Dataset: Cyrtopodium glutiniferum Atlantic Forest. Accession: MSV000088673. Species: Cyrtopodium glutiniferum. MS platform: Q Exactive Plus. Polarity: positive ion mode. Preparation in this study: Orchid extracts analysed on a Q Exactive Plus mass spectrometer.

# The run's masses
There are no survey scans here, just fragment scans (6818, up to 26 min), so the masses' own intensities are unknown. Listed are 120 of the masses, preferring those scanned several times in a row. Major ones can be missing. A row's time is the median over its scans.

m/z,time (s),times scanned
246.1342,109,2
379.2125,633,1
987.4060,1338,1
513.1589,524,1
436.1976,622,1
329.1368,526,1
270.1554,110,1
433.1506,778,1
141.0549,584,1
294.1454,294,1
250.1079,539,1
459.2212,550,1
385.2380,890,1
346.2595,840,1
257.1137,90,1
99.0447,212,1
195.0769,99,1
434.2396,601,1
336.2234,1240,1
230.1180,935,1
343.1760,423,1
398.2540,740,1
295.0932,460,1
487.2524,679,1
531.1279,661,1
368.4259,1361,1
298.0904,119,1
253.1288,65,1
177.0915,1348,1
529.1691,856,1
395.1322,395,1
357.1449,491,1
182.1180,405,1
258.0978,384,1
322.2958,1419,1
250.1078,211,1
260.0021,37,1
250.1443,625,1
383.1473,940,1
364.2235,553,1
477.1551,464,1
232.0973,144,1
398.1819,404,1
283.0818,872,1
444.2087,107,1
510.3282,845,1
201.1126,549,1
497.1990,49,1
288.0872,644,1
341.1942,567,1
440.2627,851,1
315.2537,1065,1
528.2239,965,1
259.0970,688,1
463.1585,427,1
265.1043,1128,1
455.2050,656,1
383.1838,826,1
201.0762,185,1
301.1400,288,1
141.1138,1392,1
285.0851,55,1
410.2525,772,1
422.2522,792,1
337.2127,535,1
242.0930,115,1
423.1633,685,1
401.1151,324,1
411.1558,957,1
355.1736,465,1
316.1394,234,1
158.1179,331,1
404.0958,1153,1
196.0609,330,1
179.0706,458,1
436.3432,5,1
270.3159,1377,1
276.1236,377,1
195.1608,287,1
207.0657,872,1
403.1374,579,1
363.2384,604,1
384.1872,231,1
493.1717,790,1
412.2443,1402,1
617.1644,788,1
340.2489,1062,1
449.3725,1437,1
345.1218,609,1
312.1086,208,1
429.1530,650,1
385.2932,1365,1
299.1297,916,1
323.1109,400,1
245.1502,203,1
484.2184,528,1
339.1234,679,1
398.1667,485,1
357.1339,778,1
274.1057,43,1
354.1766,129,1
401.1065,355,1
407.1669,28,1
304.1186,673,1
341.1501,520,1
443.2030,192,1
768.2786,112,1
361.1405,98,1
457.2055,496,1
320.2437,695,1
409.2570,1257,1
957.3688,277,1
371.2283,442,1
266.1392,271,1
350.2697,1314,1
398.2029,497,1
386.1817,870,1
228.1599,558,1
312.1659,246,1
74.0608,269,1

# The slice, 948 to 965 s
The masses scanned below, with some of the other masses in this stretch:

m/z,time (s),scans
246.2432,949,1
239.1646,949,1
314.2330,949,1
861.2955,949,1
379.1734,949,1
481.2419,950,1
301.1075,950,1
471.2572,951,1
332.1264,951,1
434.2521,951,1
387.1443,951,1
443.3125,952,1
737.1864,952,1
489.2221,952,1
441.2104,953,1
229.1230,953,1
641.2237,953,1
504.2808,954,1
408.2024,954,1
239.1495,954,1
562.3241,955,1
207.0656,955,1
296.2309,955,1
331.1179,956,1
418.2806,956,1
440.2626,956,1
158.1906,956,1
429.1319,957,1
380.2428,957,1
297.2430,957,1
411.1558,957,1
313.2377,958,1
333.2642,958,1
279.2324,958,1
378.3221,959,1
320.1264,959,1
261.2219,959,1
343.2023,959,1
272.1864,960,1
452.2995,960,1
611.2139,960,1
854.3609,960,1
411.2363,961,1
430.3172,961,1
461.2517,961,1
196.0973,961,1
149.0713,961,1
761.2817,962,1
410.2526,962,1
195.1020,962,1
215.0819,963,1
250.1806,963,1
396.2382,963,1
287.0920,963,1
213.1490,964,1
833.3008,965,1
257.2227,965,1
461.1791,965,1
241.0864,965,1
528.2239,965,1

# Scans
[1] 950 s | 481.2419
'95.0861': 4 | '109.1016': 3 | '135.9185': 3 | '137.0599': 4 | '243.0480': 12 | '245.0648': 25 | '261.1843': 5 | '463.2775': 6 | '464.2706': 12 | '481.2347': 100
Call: Fragments with one fitting formula: 109.1016 C8H13+, 95.0861 C7H11+. Formula: undetermined. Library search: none.

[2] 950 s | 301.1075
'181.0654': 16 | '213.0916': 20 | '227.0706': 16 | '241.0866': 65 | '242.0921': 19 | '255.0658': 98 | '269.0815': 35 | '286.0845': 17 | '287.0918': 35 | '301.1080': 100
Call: Ion formula C17H17O5+; adduct and structure open. Confidence 1.00.
Fragment ions: m/z 301.1080 C17H17O5+ (precursor) | m/z 286.0845 C16H14O5+• | m/z 269.0815 C16H13O4+ loss of CH4O | m/z 255.0658 C15H11O4+ loss of C2H6O | m/z 241.0866 C15H13O3+ loss of C2H4O2 | m/z 227.0706 C14H11O3+ loss of C3H6O2 | m/z 213.0916 C14H13O2+ loss of C3H4O3 | m/z 181.0654 C13H9O+

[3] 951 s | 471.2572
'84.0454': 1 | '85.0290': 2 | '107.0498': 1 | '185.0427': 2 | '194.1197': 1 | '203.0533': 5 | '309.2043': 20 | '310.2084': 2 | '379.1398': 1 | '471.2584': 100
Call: Likely formula C22H40O9 ([M+Na]+, ion C22H40NaO9+).

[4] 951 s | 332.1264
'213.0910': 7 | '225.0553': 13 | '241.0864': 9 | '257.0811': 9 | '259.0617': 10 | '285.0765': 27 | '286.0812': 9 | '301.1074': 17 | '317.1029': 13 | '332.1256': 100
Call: Formula: undetermined. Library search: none.

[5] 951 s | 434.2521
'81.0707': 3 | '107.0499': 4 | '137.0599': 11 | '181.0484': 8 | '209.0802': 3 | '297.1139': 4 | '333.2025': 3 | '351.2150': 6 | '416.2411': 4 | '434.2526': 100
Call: Ion formula probably C22H37NNaO6+. Confidence 0.64.
Fragment ions: m/z 434.2526 C22H37NNaO6+ (precursor) | m/z 209.0802 C9H14NaO4+ | m/z 181.0484 C7H10NaO4+ | m/z 137.0599 C8H9O2+ | m/z 107.0499 C7H7O+ | m/z 81.0707 C6H9+

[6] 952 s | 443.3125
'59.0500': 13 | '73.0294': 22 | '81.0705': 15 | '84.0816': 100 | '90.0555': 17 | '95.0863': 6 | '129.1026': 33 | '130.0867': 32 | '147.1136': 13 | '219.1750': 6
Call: Ion formula probably C23H43N2O6+. Confidence 0.58.
Fragment ions: m/z 219.1750 C15H23O+ | m/z 147.1136 C6H15N2O2+ | m/z 130.0867 C6H12NO2+ | m/z 129.1026 C6H13N2O+ | m/z 95.0863 C7H11+ | m/z 90.0555 C3H8NO2+ | m/z 84.0816 C5H10N+ | m/z 81.0705 C6H9+ | m/z 73.0294 C3H5O2+ | m/z 59.0500 C3H7O+

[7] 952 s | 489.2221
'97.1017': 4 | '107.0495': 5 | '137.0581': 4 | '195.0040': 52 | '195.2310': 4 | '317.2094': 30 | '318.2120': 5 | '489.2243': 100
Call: Fragments with one fitting formula: 107.0495 C7H7O+, 97.1017 C7H13+. Formula: undetermined. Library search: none.

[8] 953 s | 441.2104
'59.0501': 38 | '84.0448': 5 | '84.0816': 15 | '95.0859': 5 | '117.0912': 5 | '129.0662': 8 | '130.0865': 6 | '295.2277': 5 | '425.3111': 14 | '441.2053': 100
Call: Fragments with one fitting formula: 130.0865 C6H12NO2+, 129.0662 C5H9N2O2+, 117.0912 C6H13O2+, 95.0859 C7H11+, 84.0816 C5H10N+, 84.0448 C4H6NO+. Often a marker: 84.0816 (lysine or pipecolate immonium); isomers are possible. Formula: undetermined. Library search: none.

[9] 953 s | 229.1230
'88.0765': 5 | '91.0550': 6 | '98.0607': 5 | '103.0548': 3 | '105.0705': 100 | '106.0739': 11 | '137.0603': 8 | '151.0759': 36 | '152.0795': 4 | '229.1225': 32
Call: Ion formula C15H17O2+; adduct and structure open. Confidence 0.99. Class: Stilbenes.
Fragment ions: m/z 229.1225 C15H17O2+ (precursor) | m/z 151.0759 C9H11O2+ loss of C6H6 | m/z 137.0603 C8H9O2+ loss of C7H8 | m/z 105.0705 C8H9+ | m/z 91.0550 C7H7+

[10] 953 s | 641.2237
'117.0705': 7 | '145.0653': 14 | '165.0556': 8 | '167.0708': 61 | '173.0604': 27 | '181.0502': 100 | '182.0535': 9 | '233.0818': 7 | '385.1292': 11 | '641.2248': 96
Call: Likely formula C33H36O13 ([M+H]+, ion C33H37O13+). Confidence 0.77. Class: Furanoid lignans.
Fragment ions: m/z 641.2248 C33H37O13+ (precursor) | m/z 385.1292 C21H21O7+ | m/z 233.0818 C13H13O4+ | m/z 181.0502 C9H9O4+ | m/z 173.0604 C11H9O2+ | m/z 167.0708 C9H11O3+ | m/z 165.0556 C9H9O3+ | m/z 145.0653 C10H9O+ | m/z 117.0705 C9H9+

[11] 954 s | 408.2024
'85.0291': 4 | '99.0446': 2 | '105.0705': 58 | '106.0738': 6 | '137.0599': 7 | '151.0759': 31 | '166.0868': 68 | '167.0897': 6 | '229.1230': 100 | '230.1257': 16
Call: Ion formula C21H30NO7+; adduct and structure open. Confidence 0.99. Class: Stilbenes.
Fragment ions: m/z 229.1230 C15H17O2+ | m/z 166.0868 C9H12NO2+ | m/z 151.0759 C9H11O2+ | m/z 137.0599 C8H9O2+ | m/z 105.0705 C8H9+

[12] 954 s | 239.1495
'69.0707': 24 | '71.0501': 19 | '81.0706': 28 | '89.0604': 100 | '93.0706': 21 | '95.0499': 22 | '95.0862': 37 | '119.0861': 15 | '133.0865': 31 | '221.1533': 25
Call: Ion formula probably C10H23O6+. Confidence 0.84.
Fragment ions: m/z 133.0865 C6H13O3+ | m/z 119.0861 C9H11+ | m/z 95.0862 C7H11+ | m/z 95.0499 C6H7O+ | m/z 93.0706 C7H9+ | m/z 89.0604 C4H9O2+ | m/z 81.0706 C6H9+ | m/z 71.0501 C4H7O+ | m/z 69.0707 C5H9+

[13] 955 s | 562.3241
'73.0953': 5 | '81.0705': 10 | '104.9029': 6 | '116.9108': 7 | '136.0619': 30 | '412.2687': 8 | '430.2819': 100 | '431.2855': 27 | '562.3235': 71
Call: Neutral losses: C5H8O4 to 430.2819. Fragments with one fitting formula: 81.0705 C6H9+. Formula: undetermined. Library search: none.

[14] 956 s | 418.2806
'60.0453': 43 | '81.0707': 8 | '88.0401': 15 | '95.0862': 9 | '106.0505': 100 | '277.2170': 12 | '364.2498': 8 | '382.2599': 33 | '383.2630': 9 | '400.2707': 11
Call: Likely formula C21H39NO7 ([M+H]+, ion C21H40NO7+). Confidence 0.98. Class: Carboxylic acids and derivatives.
Fragment ions: m/z 400.2707 C21H38NO6+ loss of H2O | m/z 382.2599 C21H36NO5+ loss of 2 H2O | m/z 364.2498 C21H34NO4+ loss of 3 H2O | m/z 277.2170 C18H29O2+ | m/z 106.0505 C3H8NO3+ | m/z 95.0862 C7H11+ | m/z 88.0401 C3H6NO2+ | m/z 81.0707 C6H9+ | m/z 60.0453 C2H6NO+

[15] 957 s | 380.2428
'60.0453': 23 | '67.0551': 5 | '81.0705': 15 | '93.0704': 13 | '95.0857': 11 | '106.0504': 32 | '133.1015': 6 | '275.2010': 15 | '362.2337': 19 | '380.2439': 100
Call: Ion formula probably C21H34NO5+. Confidence 0.51.
Fragment ions: m/z 380.2439 C21H34NO5+ (precursor) | m/z 362.2337 C21H32NO4+ loss of H2O | m/z 275.2010 C18H27O2+ | m/z 133.1015 C10H13+ | m/z 106.0504 C3H8NO3+ | m/z 95.0857 C7H11+ | m/z 93.0704 C7H9+ | m/z 81.0705 C6H9+ | m/z 67.0551 C5H7+ | m/z 60.0453 C2H6NO+

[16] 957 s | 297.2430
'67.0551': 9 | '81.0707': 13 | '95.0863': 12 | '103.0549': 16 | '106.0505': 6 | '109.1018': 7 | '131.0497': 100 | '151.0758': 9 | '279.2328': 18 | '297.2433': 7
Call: Ion formula C18H33O3+; adduct and structure open.

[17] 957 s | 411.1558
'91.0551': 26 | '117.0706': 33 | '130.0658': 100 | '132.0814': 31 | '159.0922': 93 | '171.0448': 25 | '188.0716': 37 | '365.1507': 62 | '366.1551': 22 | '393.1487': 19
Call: Ion formula C22H23N2O6+; adduct and structure open. Confidence 0.97.
Fragment ions: m/z 365.1507 C21H21N2O4+ loss of CH2O2 | m/z 188.0716 C11H10NO2+ | m/z 171.0448 C11H7O2+ | m/z 159.0922 C10H11N2+ | m/z 132.0814 C9H10N+ | m/z 130.0658 C9H8N+ | m/z 117.0706 C9H9+ | m/z 91.0551 C7H7+

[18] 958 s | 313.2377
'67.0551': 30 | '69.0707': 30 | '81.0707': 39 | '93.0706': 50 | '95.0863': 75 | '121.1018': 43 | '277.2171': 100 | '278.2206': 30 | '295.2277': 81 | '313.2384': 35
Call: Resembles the [M+H-H2O]+ spectrum of FA 18:2;O3 (m/z 311.2217); the precursor differs by +H2. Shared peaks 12, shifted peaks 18. Ion formula C18H33O4+. The formula is firmer than the structure.
Fragment ions: m/z 313.2384 C18H33O4+ (precursor) | m/z 295.2277 C18H31O3+ loss of H2O | m/z 277.2171 C18H29O2+ loss of 2 H2O | m/z 121.1018 C9H13+ | m/z 95.0863 C7H11+ | m/z 93.0706 C7H9+ | m/z 81.0707 C6H9+ | m/z 69.0707 C5H9+ | m/z 67.0551 C5H7+

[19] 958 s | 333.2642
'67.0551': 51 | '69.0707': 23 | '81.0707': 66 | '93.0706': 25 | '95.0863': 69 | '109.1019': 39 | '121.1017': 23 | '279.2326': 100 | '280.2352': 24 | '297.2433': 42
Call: Likely formula C18H36O5 ([M+H]+, ion C18H37O5+). Confidence 0.97.
Structure candidates for C18H36O5 [M+H]+, most likely first: CCCCCC(O)C(O)CC(O)CCCCCCCCC(=O)O (in silico), p=5% | 9,10,13-trihydroxystearic acid, CCCCCC(O)CCC(O)C(O)CCCCCCCC(=O)O, p=4% | 9,12,13-trihydroxyoctadecanoic acid, CCCCCC(O)C(O)CCC(O)CCCCCCCC(=O)O (in silico), p=3% | not listed, p=88%
Fragment ions: m/z 297.2433 C18H33O3+ loss of 2 H2O | m/z 279.2326 C18H31O2+ loss of 3 H2O | m/z 121.1017 C9H13+ | m/z 109.1019 C8H13+ | m/z 95.0863 C7H11+ | m/z 93.0706 C7H9+ | m/z 81.0707 C6H9+ | m/z 69.0707 C5H9+ | m/z 67.0551 C5H7+

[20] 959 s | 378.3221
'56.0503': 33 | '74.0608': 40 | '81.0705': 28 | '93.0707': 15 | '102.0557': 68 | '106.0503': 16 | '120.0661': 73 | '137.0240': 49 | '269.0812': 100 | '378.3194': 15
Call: Ion formula probably C20H44NO5+. This ion alone may not settle the call. Confidence 0.85.
Fragment ions: m/z 378.3194 C20H44NO5+ (precursor) | m/z 120.0661 C4H10NO3+ | m/z 106.0503 C3H8NO3+ | m/z 102.0557 C4H8NO2+ | m/z 93.0707 C7H9+ | m/z 81.0705 C6H9+ | m/z 74.0608 C3H8NO+ | m/z 56.0503 C3H6N+

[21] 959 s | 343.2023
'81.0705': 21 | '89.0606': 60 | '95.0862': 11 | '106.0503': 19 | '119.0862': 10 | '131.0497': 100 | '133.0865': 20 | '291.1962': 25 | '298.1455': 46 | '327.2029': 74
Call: Neutral losses: C2H7N to 298.1455. Fragments with one fitting formula: 133.0865 C6H13O3+, 119.0862 C9H11+, 106.0503 C3H8NO3+, 95.0862 C7H11+, 89.0606 C4H9O2+, 81.0705 C6H9+. Often a marker: 133.0865 (polyethylene glycol unit), 89.0606 (polyethylene glycol unit); isomers are possible. Formula: undetermined. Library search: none.

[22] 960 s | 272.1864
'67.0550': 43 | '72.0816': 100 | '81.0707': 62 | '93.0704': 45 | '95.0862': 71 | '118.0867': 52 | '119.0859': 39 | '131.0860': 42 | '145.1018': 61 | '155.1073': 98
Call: Likely formula C14H25NO4 ([M+H]+, ion C14H26NO4+). Confidence 0.83. Class: Carboxylic acids and derivatives.
Fragment ions: m/z 155.1073 C9H15O2+ | m/z 145.1018 C11H13+ | m/z 131.0860 C10H11+ | m/z 119.0859 C9H11+ | m/z 118.0867 C5H12NO2+ | m/z 95.0862 C7H11+ | m/z 93.0704 C7H9+ | m/z 81.0707 C6H9+ | m/z 72.0816 C4H10N+ | m/z 67.0550 C5H7+

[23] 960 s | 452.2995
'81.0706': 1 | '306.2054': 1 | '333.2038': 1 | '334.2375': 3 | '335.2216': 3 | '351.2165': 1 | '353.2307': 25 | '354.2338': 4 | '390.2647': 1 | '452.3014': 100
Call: Likely formula C23H43NO6 ([M+Na]+, ion C23H43NNaO6+).

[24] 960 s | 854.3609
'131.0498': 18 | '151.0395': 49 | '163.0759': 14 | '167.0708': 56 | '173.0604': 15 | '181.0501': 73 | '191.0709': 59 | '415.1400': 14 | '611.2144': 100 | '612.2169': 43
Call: Likely formula C44H52O16 ([M+NH4]+, ion C44H56NO16+). Confidence 0.82.
Fragment ions: m/z 611.2144 C32H35O12+ | m/z 415.1400 C22H23O8+ | m/z 191.0709 C11H11O3+ | m/z 181.0501 C9H9O4+ | m/z 173.0604 C11H9O2+ | m/z 167.0708 C9H11O3+ | m/z 163.0759 C10H11O2+ | m/z 151.0395 C8H7O3+ | m/z 131.0498 C9H7O+

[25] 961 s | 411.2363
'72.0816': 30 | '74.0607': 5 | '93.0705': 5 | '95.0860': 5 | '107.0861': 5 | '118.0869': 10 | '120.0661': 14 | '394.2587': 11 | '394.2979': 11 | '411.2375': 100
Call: Fragments with one fitting formula: 120.0661 C4H10NO3+, 118.0869 C5H12NO2+, 107.0861 C8H11+, 95.0860 C7H11+, 93.0705 C7H9+, 74.0607 C3H8NO+, 72.0816 C4H10N+. Formula: undetermined. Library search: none.

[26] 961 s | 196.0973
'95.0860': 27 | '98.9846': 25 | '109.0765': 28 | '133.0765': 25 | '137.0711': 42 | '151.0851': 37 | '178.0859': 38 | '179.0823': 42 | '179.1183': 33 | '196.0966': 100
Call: Ion formula probably C10H14NO3+. This spectrum alone may not be enough to confirm it. Confidence 0.84.
Fragment ions: m/z 196.0966 C10H14NO3+ (precursor) | m/z 95.0860 C7H11+

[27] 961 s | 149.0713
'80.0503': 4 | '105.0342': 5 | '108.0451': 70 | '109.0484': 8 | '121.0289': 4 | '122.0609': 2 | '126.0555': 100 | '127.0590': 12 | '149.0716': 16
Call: Ion formula probably C8H9N2O+. Much of the strong signal is not assigned to this ion.

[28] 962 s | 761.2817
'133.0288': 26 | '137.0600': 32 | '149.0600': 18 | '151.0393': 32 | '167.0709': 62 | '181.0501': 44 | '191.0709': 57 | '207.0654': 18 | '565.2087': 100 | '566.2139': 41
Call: Ion formula probably C41H45O14+. Confidence 0.61.
Fragment ions: m/z 565.2087 C31H33O10+ | m/z 207.0654 C11H11O4+ | m/z 191.0709 C11H11O3+ | m/z 181.0501 C9H9O4+ | m/z 167.0709 C9H11O3+ | m/z 151.0393 C8H7O3+ | m/z 149.0600 C9H9O2+ | m/z 137.0600 C8H9O2+ | m/z 133.0288 C8H5O2+

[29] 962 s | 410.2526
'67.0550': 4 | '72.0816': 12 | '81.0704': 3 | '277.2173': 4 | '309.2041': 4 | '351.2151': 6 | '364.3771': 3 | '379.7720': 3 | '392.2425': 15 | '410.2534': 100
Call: Ion formula probably C20H37NNaO6+. A better scan would help confirm this. Confidence 0.71.
Fragment ions: m/z 410.2534 C20H37NNaO6+ (precursor) | m/z 392.2425 C20H35NNaO5+ loss of H2O | m/z 351.2151 C18H32NaO5+ loss of C2H5NO | m/z 277.2173 C18H29O2+ | m/z 81.0704 C6H9+ | m/z 72.0816 C4H10N+ | m/z 67.0550 C5H7+

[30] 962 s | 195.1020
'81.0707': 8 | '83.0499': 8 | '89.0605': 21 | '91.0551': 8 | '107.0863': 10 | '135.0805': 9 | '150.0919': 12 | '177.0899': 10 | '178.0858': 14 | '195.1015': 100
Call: Likely formula C11H14O3 ([M+H]+, ion C11H15O3+). Confidence 0.74.
Fragment ions: m/z 195.1015 C11H15O3+ (precursor) | m/z 135.0805 C9H11O+ loss of C2H4O2 | m/z 107.0863 C8H11+ loss of C3H4O3 | m/z 91.0551 C7H7+ | m/z 83.0499 C5H7O+ | m/z 81.0707 C6H9+

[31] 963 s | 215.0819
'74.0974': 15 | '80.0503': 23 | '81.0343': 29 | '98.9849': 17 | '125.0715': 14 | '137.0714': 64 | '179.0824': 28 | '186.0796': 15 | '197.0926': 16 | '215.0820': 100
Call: Ion formula C12H11N2O2+; adduct and structure open.

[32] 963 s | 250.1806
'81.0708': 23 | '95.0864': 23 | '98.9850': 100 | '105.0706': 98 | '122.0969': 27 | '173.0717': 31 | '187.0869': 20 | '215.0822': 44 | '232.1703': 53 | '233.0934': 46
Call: Likely formula C15H23NO2 ([M+H]+, ion C15H24NO2+). Confidence 0.82.
Fragment ions: m/z 232.1703 C15H22NO+ loss of H2O | m/z 122.0969 C8H12N+ | m/z 105.0706 C8H9+ | m/z 95.0864 C7H11+ | m/z 81.0708 C6H9+

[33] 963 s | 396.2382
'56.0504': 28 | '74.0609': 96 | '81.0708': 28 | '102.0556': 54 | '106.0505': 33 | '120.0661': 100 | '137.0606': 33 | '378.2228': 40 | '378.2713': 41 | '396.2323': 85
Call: Fragments with one fitting formula: 137.0606 C8H9O2+, 120.0661 C4H10NO3+, 106.0505 C3H8NO3+, 102.0556 C4H8NO2+, 74.0609 C3H8NO+. Candidate ion formulas, none certain: C21H34NO6+, score 0.30. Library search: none.

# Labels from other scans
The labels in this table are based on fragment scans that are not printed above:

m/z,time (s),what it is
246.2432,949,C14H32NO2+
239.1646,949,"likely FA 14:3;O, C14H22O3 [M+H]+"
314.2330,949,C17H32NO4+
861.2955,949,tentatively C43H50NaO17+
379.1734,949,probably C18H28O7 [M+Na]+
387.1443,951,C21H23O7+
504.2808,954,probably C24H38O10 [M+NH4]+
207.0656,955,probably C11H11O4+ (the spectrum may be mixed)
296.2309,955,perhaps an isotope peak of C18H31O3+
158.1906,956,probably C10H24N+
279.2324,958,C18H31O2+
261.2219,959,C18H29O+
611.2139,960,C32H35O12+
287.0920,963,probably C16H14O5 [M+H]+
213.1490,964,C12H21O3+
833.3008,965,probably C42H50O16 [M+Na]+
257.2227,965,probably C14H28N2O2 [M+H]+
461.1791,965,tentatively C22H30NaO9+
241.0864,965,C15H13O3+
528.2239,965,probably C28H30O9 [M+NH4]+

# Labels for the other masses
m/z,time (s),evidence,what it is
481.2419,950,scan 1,unlabelled
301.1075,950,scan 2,C17H17O5+
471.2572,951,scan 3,probably C22H40O9 [M+Na]+
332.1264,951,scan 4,unlabelled
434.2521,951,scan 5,tentatively C22H37NNaO6+
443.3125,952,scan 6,tentatively C23H43N2O6+
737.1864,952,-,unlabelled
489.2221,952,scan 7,unlabelled
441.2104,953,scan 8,unlabelled
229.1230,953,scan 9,C15H17O2+
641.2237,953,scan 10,probably C33H36O13 [M+H]+
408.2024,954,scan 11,C21H30NO7+
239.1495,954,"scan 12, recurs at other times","tentatively C10H23O6+ (perhaps background, or a peak's tail)"
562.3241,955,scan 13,unlabelled
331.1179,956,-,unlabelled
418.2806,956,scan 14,probably C21H39NO7 [M+H]+
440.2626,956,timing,probably [M+Na]+ of the molecule that gives 418.2806 (C21H39NO7)
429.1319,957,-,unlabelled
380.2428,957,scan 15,tentatively C21H34NO5+
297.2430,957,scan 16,probably C18H33O3+
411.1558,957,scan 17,C22H23N2O6+
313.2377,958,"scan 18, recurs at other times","C18H33O4+ (perhaps background, or a peak's tail)"
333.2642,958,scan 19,probably C18H36O5 [M+H]+
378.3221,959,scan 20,tentatively C20H44NO5+
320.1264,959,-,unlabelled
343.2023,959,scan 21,unlabelled
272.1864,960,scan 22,probably C14H25NO4 [M+H]+
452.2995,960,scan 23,probably C23H43NO6 [M+Na]+
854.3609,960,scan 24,probably C44H52O16 [M+NH4]+
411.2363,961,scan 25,unlabelled
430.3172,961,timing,probably [M+H]+ of the molecule that gives 452.2995 (C23H43NO6)
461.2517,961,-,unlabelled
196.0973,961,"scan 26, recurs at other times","tentatively C10H14NO3+ (perhaps background, or a peak's tail)"
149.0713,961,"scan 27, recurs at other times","tentatively C8H9N2O+ (the spectrum may be mixed) (perhaps background, or a peak's tail)"
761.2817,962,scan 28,tentatively C41H45O14+
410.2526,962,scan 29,tentatively C20H37NNaO6+
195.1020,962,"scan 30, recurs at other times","probably C11H14O3 [M+H]+ (perhaps background, or a peak's tail)"
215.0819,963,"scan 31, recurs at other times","probably C12H11N2O2+ (perhaps background, or a peak's tail)"
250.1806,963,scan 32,probably C15H23NO2 [M+H]+
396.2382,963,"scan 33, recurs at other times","unlabelled (perhaps background, or a peak's tail)"

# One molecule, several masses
- At 956 s, 2 masses probably come from one molecule, C21H39NO7: 418.2806 [M+H]+ and 440.2626 [M+Na]+.
- At 960 s, 2 masses probably come from one molecule, C23H43NO6: 452.2995 [M+Na]+ and 430.3172 [M+H]+.